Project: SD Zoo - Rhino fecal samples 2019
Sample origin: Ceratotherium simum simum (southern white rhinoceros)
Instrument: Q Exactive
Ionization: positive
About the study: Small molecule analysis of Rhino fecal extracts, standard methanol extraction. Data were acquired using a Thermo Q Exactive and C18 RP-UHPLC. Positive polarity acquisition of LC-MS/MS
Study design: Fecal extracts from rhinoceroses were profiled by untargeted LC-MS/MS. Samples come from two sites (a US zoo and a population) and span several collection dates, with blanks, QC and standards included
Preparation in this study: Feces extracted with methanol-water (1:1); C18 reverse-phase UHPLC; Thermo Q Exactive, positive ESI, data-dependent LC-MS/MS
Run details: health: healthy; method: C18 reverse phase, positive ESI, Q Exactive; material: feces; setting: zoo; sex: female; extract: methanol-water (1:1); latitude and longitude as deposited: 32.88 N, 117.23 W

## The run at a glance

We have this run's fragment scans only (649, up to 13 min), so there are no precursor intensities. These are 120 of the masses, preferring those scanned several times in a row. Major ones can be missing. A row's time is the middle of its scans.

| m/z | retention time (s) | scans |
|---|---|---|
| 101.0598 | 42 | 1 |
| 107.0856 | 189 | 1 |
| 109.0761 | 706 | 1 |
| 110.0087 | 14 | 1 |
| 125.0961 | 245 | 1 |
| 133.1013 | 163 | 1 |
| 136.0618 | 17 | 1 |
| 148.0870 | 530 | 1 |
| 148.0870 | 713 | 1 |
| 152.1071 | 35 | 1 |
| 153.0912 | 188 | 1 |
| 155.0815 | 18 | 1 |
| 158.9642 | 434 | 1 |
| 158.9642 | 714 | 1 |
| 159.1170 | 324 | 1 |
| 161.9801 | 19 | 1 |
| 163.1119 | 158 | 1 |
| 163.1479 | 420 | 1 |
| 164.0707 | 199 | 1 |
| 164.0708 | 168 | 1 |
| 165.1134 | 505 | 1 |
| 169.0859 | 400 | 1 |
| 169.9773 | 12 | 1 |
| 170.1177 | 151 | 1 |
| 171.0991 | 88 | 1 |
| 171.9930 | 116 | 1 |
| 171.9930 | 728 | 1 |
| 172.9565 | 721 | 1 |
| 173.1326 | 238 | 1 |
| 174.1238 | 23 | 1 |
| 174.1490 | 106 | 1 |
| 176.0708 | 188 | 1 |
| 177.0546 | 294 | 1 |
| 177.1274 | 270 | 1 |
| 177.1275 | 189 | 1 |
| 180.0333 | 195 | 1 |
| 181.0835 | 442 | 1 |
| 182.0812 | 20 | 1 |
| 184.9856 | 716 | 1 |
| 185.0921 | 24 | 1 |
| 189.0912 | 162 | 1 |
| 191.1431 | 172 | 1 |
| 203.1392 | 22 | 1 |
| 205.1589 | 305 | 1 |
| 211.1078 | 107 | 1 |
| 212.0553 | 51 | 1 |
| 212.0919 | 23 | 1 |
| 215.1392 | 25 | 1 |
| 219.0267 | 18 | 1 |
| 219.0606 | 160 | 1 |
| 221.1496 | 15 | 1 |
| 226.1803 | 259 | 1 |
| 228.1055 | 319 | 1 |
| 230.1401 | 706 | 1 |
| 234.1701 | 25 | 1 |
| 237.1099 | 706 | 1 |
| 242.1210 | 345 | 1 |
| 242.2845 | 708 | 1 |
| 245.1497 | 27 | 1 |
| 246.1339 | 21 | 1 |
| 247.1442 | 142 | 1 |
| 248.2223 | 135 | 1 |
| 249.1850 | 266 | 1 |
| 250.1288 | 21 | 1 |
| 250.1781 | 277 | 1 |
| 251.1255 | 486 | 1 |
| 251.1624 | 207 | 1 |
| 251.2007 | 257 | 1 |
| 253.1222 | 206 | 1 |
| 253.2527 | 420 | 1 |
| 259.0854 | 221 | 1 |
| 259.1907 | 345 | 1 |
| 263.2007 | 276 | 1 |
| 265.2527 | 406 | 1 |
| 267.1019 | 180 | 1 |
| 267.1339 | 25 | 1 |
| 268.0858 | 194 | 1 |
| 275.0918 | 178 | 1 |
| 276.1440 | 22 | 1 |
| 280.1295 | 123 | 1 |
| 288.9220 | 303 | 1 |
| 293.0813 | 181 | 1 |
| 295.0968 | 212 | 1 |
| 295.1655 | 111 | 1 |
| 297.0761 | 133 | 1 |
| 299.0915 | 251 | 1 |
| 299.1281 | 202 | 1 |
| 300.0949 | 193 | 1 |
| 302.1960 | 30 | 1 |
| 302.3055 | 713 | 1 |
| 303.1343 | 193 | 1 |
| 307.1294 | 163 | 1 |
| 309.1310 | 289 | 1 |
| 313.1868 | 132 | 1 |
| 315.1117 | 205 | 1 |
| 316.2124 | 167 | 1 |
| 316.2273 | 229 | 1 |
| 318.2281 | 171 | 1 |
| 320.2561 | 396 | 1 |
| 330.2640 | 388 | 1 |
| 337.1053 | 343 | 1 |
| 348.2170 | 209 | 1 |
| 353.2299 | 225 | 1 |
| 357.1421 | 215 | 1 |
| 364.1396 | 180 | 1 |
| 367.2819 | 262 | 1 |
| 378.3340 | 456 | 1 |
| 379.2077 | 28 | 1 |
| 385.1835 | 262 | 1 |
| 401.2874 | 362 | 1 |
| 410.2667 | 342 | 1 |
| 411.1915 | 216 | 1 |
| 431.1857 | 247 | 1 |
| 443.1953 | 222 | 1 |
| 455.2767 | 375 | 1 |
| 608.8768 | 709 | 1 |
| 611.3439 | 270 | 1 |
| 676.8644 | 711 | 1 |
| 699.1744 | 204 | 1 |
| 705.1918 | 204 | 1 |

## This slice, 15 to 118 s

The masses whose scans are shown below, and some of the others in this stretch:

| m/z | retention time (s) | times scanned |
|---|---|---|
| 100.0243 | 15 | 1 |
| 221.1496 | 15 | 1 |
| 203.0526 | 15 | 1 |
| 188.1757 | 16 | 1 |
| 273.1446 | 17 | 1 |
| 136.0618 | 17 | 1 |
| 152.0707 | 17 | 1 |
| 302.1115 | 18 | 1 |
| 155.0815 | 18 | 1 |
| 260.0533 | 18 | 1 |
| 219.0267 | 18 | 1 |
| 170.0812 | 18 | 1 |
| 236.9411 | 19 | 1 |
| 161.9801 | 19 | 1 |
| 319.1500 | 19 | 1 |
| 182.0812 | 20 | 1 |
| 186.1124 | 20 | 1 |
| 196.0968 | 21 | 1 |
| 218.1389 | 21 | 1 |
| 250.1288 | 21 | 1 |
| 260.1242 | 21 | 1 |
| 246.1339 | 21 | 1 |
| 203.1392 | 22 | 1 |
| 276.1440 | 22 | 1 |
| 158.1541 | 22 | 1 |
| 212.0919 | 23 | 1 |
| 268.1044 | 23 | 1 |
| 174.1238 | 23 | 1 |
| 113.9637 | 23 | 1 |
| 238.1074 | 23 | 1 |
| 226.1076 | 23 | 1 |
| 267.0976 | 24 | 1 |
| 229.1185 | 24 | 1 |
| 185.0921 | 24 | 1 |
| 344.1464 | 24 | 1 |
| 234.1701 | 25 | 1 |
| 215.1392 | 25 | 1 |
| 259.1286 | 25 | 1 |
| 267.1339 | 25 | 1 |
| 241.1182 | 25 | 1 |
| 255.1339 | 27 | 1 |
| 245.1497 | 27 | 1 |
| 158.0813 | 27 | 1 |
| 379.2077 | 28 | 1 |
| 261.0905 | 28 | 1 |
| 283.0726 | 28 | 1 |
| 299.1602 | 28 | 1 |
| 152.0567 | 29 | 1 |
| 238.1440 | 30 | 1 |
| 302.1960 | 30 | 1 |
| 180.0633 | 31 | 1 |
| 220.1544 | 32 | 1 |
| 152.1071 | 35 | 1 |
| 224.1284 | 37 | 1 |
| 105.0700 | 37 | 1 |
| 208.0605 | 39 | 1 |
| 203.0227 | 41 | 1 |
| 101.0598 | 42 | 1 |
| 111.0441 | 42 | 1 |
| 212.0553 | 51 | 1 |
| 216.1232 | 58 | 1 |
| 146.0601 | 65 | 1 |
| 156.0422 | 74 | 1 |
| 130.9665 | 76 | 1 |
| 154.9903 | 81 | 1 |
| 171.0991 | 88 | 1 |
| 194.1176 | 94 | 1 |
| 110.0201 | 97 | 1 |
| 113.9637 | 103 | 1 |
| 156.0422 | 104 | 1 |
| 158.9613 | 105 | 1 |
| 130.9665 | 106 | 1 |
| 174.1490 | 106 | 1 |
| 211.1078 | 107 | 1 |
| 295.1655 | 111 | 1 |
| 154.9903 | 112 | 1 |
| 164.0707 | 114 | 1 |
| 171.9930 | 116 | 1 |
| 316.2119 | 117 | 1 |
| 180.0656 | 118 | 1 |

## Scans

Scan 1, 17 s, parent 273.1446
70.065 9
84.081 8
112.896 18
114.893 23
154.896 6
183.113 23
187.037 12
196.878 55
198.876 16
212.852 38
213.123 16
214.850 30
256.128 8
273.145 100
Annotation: Composition C12H21N2O5+; not identified further. A better scan would help confirm this.

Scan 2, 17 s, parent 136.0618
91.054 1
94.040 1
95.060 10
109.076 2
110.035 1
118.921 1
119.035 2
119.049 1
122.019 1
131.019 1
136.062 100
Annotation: Composition C5H6N5+; not identified further.

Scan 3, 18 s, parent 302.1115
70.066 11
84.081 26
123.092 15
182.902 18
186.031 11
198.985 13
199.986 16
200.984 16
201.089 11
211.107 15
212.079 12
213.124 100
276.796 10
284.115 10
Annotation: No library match. No formula scored well. Low-mass fragments fit 123.092 C7H11N2+, 84.081 C5H10N+, 70.066 C4H8N+.

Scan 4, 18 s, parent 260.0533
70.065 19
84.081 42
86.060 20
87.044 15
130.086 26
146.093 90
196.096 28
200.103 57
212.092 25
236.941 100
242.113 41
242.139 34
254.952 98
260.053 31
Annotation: Best ion formula, uncertain: C6H15NO8P+. This spectrum alone may not be enough to confirm it.

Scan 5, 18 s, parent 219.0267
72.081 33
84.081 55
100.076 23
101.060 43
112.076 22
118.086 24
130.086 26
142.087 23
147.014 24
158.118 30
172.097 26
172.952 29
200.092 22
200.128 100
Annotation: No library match. No formula scored well.

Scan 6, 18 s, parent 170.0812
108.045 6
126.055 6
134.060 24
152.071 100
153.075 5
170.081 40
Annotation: Likely pyridoxine, Cc1ncc(CO)c(CO)c1O (C8H11NO3, [M+H]+). Estimated probability 0.80. Likely class: Pyridines and derivatives.
Annotated peaks:
  108.045 C6H6NO+
  126.055 C6H8NO2+
  134.060 C8H8NO+
  152.071 C8H10NO2+
  170.081 precursor
Chance of each structure for C8H11NO3 [M+H]+:
  pyridoxine, Cc1ncc(CO)c(CO)c1O: 0.80
  something else: 0.20

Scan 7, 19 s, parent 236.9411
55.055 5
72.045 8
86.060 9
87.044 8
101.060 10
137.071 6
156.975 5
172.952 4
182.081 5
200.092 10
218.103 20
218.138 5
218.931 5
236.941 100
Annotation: Reads as inorganic or metal-containing ion. A better scan would help confirm this. Estimated probability 0.78.

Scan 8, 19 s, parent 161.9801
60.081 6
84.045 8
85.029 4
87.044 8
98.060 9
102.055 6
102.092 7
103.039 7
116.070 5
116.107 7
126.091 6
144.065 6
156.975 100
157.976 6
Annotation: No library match. No formula scored well.

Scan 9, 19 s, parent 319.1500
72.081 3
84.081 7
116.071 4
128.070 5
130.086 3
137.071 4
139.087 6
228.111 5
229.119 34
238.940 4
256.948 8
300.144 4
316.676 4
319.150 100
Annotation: Best ion formula, uncertain: C13H23N2O7+. A better scan would help confirm this. Estimated probability 0.78.
Annotated peaks:
  72.081 C4H10N+
  84.081 C5H10N+
  116.071 C5H10NO2+
  128.070 C6H10NO2+
  130.086 C6H12NO2+
  137.071 C7H9N2O+
  139.087 C7H11N2O+
  228.111 C10H16N2O4+•
  229.119 C10H17N2O4+
  319.150 precursor

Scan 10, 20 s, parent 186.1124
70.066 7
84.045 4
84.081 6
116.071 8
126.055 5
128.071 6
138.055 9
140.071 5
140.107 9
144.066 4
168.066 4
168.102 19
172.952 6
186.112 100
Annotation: Likely formula C9H15NO3 ([M+H]+, ion C9H16NO3+). Estimated probability 0.80.
Annotated peaks:
  70.066 C4H8N+
  84.045 C4H6NO+
  84.081 C5H10N+
  116.071 C5H10NO2+
  126.055 C6H8NO2+
  128.071 C6H10NO2+
  138.055 C7H8NO2+
  140.071 C7H10NO2+
  140.107 C8H14NO+
  144.066 C6H10NO3+
  168.102 C9H14NO2+
  186.112 precursor

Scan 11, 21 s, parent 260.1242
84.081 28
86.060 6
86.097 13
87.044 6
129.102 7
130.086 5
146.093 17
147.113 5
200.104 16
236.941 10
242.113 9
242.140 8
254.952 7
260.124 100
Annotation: Likely formula C10H17N3O5 ([M+H]+, ion C10H18N3O5+). Estimated probability 0.86. Likely class: Carboxylic acids and derivatives.
Annotated peaks:
  84.081 C5H10N+
  86.060 C4H8NO+
  86.097 C5H12N+
  87.044 C4H7O2+
  129.102 C6H13N2O+
  130.086 C6H12NO2+
  146.093 C5H12N3O2+
  147.113 C6H15N2O2+
  200.104 C8H14N3O3+
  242.113 C10H16N3O4+
  260.124 precursor

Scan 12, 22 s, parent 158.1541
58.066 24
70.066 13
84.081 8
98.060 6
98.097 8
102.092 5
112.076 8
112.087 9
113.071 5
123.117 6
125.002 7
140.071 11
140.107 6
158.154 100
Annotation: Tentatively 2,2,6,6-Tetramethyl-4-piperidinol, CC1(C)CC(O)CC(C)(C)N1 (C9H19NO, [M+H]+). Estimated probability 0.63.
Annotated peaks:
  58.066 C3H8N+
  70.066 C4H8N+
  84.081 C5H10N+
  98.097 C6H12N+
  102.092 C5H12NO+
  123.117 C9H15+
  158.154 precursor
Chance of each structure for C9H19NO [M+H]+:
  2,2,6,6-Tetramethyl-4-piperidinol, CC1(C)CC(O)CC(C)(C)N1: 0.63
  something else: 0.37

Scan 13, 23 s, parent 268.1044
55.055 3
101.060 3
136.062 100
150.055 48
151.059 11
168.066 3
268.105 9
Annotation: Likely Adenosine, Nc1ncnc2c1ncn2C1OC(CO)C(O)C1O (C10H13N5O4, [M+H]+). Estimated probability 0.76. Likely class: Purine nucleosides.
Annotated peaks:
  136.062 C5H6N5+ protonated adenine
  150.055 C8H8NO2+
  268.105 precursor
Chance of each structure for C10H13N5O4 [M+H]+:
  Adenosine, Nc1ncnc2c1ncn2C1OC(CO)C(O)C1O: 0.76
  something else: 0.24

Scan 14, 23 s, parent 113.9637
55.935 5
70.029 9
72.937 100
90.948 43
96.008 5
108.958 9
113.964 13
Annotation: Probably not a sample metabolite as such: iron adduct ion, FeC2H4NO+. Estimated probability 0.97.

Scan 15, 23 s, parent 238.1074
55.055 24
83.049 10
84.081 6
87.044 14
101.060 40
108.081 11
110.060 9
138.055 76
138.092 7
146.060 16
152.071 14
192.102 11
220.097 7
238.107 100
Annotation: Likely formula C12H15NO4 ([M+H]+, ion C12H16NO4+). Estimated probability 0.82.
Annotated peaks:
  55.055 C4H7+
  83.049 C5H7O+
  84.081 C5H10N+
  87.044 C4H7O2+
  101.060 C5H9O2+
  108.081 C7H10N+
  110.060 C6H8NO+
  138.055 C7H8NO2+
  138.092 C8H12NO+
  146.060 C9H8NO+
  152.071 C8H10NO2+
  192.102 C11H14NO2+
  220.097 C12H14NO3+
  238.107 precursor

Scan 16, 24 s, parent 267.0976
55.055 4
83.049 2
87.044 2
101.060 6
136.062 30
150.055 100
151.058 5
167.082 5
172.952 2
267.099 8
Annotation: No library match. No formula scored well. Low-mass fragments fit 167.082 C8H11N2O2+, 136.062 C5H6N5+, 101.060 C5H9O2+.

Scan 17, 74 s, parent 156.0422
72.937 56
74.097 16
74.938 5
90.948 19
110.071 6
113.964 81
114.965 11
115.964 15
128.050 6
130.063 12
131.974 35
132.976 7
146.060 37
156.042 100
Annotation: Best ion formula, uncertain: C8H7NNaO+. Another ion of the same compound would help confirm this. Some main peaks are unassigned, so the spectrum may be mixed.

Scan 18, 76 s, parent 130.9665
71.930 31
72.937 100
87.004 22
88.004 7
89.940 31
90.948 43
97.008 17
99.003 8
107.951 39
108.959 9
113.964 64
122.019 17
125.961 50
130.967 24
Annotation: Probably not a sample metabolite as such: iron adduct ion, FeC2H5NO2+. Estimated probability 0.97.

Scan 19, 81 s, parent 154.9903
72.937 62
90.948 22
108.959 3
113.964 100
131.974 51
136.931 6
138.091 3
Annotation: Reads as inorganic or metal-containing ion. Estimated probability 0.80.

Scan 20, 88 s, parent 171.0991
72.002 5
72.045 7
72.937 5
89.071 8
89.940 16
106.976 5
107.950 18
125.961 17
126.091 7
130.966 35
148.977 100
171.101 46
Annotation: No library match. No formula scored well. Low-mass fragments fit 126.091 C7H12NO+.

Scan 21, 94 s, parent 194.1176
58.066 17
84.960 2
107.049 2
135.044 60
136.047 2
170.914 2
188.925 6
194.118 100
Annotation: Tentatively (4-carboxyphenyl)methyl-trimethylazanium, C[N+](C)(C)Cc1ccc(C(=O)O)cc1 (C11H16NO2, [M]+). Estimated probability 0.57.
Annotated peaks:
  58.066 C3H8N+
  135.044 C8H7O2+
  194.118 precursor
Chance of each structure for C11H16NO2 [M]+:
  (4-carboxyphenyl)methyl-trimethylazanium, C[N+](C)(C)Cc1ccc(C(=O)O)cc1: 0.57
  (3-carboxyphenyl)methyl-trimethylazanium, C[N+](C)(C)Cc1cccc(C(=O)O)c1: 0.06
  something else: 0.37

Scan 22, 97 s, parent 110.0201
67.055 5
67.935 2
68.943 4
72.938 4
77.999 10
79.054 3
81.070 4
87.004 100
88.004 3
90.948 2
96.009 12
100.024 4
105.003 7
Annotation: Reads as inorganic or metal-containing ion. A better scan would help confirm this. Estimated probability 0.90.

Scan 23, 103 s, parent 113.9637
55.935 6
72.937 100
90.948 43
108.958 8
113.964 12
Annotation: Reads as inorganic or metal-containing ion. Estimated probability 0.80.

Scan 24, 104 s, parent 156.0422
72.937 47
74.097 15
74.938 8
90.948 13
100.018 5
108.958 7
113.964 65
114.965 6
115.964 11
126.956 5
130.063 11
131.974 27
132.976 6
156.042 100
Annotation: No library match. No formula scored well.

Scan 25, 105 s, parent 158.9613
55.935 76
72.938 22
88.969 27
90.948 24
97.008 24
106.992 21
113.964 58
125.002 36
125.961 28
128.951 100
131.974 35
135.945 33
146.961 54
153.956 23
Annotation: Reads as salt cluster ion. Estimated probability 0.80.

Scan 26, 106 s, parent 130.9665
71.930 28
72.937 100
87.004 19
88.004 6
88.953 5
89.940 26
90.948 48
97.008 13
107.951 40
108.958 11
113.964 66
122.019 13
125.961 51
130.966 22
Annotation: Probably not a sample metabolite as such: iron adduct ion, FeC2H5NO2+. Estimated probability 0.97.

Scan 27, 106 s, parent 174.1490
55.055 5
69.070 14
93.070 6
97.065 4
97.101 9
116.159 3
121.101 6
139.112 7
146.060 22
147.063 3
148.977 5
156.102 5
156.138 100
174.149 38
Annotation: Tentatively 9-aminononanoic acid, NCCCCCCCCC(=O)O (C9H19NO2, [M+H]+). Estimated probability 0.65.
Annotated peaks:
  55.055 C4H7+
  69.070 C5H9+
  93.070 C7H9+
  97.101 C7H13+
  121.101 C9H13+
  139.112 C9H15O+
  156.138 C9H18NO+
  174.149 precursor
Chance of each structure for C9H19NO2 [M+H]+:
  9-aminononanoic acid, NCCCCCCCCC(=O)O: 0.65
  something else: 0.35

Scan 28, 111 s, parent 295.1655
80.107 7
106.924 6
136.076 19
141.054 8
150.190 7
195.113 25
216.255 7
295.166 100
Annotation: Likely formula C15H22N2O4 ([M+H]+, ion C15H23N2O4+). Estimated probability 0.77.
Annotated peaks:
  136.076 C8H10NO+
  141.054 C7H9O3+
  195.113 C10H15N2O2+
  295.166 precursor
Chance of each structure for C15H22N2O4 [M+H]+:
  H-Tyr-Ile-OH, CCC(C)C(NC(=O)C(N)Cc1ccc(O)cc1)C(=O)O: 0.12
  something else: 0.88

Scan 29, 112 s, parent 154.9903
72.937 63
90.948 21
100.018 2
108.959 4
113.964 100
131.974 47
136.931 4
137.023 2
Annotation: Reads as inorganic or metal-containing ion. Estimated probability 0.80.

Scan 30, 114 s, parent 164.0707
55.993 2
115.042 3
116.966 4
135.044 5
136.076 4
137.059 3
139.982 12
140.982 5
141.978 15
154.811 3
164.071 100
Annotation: Composition C9H10NO2+; not identified further. A better scan would help confirm this.

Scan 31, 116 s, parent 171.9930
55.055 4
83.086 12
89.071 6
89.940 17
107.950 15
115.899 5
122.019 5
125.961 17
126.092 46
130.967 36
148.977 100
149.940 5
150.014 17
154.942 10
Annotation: Reads as inorganic or metal-containing ion. Estimated probability 0.80.

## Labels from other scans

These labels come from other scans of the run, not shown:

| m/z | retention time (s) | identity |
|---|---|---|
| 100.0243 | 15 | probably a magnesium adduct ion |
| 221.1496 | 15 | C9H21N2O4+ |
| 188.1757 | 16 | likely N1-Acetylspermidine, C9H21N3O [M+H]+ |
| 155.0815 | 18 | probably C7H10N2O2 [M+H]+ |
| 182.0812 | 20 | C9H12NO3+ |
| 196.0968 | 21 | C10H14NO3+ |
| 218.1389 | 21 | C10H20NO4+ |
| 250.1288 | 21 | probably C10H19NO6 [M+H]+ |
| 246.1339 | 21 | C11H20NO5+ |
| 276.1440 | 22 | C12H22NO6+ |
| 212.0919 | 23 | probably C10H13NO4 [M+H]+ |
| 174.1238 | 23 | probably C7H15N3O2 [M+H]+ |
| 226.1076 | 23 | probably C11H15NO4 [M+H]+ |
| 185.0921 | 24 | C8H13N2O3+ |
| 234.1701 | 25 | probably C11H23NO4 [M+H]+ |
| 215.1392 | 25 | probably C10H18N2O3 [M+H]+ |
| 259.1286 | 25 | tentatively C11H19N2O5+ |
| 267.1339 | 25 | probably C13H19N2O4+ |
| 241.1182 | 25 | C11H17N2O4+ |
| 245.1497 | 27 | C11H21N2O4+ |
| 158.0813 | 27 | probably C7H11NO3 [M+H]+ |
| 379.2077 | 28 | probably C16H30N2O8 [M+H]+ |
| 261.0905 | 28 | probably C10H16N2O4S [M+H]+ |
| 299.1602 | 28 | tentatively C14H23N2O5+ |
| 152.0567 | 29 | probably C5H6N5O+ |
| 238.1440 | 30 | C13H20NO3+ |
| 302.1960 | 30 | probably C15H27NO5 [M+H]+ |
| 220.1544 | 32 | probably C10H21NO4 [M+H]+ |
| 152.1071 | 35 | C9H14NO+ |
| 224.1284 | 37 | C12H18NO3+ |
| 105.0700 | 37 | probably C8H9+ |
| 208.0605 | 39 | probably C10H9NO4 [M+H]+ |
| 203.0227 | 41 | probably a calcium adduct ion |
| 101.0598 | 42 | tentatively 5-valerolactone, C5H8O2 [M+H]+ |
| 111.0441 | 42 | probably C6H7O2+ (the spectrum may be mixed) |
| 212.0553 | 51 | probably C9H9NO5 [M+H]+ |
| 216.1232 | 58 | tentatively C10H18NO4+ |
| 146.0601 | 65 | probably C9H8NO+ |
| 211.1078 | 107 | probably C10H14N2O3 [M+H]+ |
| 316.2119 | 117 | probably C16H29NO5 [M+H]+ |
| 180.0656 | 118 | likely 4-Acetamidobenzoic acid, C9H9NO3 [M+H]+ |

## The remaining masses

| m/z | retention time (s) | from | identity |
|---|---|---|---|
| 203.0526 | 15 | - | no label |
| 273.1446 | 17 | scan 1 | probably C12H21N2O5+ |
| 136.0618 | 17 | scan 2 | probably C5H6N5+ |
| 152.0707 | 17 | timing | probably [M+H-H2O]+ of the molecule that gives 170.0812 (likely pyridoxine) |
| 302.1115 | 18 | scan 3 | no label |
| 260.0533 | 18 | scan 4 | tentatively C6H15NO8P+ |
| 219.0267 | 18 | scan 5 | no label |
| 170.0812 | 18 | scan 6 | likely pyridoxine, C8H11NO3 [M+H]+ |
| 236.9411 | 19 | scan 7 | probably an inorganic or metal-containing ion |
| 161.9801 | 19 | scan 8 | no label |
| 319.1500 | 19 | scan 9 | tentatively C13H23N2O7+ |
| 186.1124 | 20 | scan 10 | probably C9H15NO3 [M+H]+ |
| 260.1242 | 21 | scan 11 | probably C10H17N3O5 [M+H]+ |
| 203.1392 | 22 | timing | probably [M+NH4]+ of the molecule that gives 186.1124 (C9H15NO3) |
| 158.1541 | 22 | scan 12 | tentatively 2,2,6,6-Tetramethyl-4-piperidinol, C9H19NO [M+H]+, usually a lab contaminant |
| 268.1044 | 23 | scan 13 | likely Adenosine, C10H13N5O4 [M+H]+ |
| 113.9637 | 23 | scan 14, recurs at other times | probably an iron adduct ion (perhaps background, or a peak's tail) |
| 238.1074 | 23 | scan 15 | probably C12H15NO4 [M+H]+ |
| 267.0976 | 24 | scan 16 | no label |
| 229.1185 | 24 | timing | probably [M+NH4]+ of the molecule that gives 212.0919 (C10H13NO4) |
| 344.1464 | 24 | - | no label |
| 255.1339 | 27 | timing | probably [M+NH4]+ of the molecule that gives 238.1074 (C12H15NO4) |
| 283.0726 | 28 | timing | probably [M+Na]+ of the molecule that gives 261.0905 (C10H16N2O4S) |
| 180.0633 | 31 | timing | probably [M+Na]+ of the molecule that gives 158.0813 (C7H11NO3) |
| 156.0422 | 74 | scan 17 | tentatively C8H7NNaO+ (the spectrum may be mixed) |
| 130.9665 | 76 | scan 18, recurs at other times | probably an iron adduct ion (perhaps background, or a peak's tail) |
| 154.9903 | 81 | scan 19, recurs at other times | probably an inorganic or metal-containing ion (perhaps background, or a peak's tail) |
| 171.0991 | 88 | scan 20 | no label |
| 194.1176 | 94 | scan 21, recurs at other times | tentatively (4-carboxyphenyl)methyl-trimethylazanium, C11H16NO2 [M]+, usually a lab contaminant (perhaps background, or a peak's tail) |
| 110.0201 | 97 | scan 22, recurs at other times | probably an inorganic or metal-containing ion (perhaps background, or a peak's tail) |
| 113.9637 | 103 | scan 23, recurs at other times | probably an inorganic or metal-containing ion (perhaps background, or a peak's tail) |
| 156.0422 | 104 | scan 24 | no label |
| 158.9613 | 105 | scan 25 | probably a salt cluster ion |
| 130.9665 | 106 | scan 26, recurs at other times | probably an iron adduct ion (perhaps background, or a peak's tail) |
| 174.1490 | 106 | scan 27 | tentatively 9-aminononanoic acid, C9H19NO2 [M+H]+ |
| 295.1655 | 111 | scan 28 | probably C15H22N2O4 [M+H]+ |
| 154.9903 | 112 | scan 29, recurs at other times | probably an inorganic or metal-containing ion (perhaps background, or a peak's tail) |
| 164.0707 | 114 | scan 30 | probably C9H10NO2+ |
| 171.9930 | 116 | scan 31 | probably an inorganic or metal-containing ion |

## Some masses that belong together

- At 18 s, 2 masses probably come from one molecule, likely pyridoxine (C8H11NO3): 170.0812 [M+H]+ and 152.0707 [M+H-H2O]+.
- At 20 s, 2 masses probably come from one molecule, C9H15NO3: 186.1124 [M+H]+ and 203.1392 [M+NH4]+.
- At 23 s, 2 masses probably come from one molecule, C10H13NO4: 212.0919 [M+H]+ and 229.1185 [M+NH4]+.
- At 23 s, 2 masses probably come from one molecule, C12H15NO4: 238.1074 [M+H]+ and 255.1339 [M+NH4]+.
- At 27 s, 2 masses probably come from one molecule, C7H11NO3: 158.0813 [M+H]+ and 180.0633 [M+Na]+.
- At 28 s, 2 masses probably come from one molecule, C10H16N2O4S: 261.0905 [M+H]+ and 283.0726 [M+Na]+.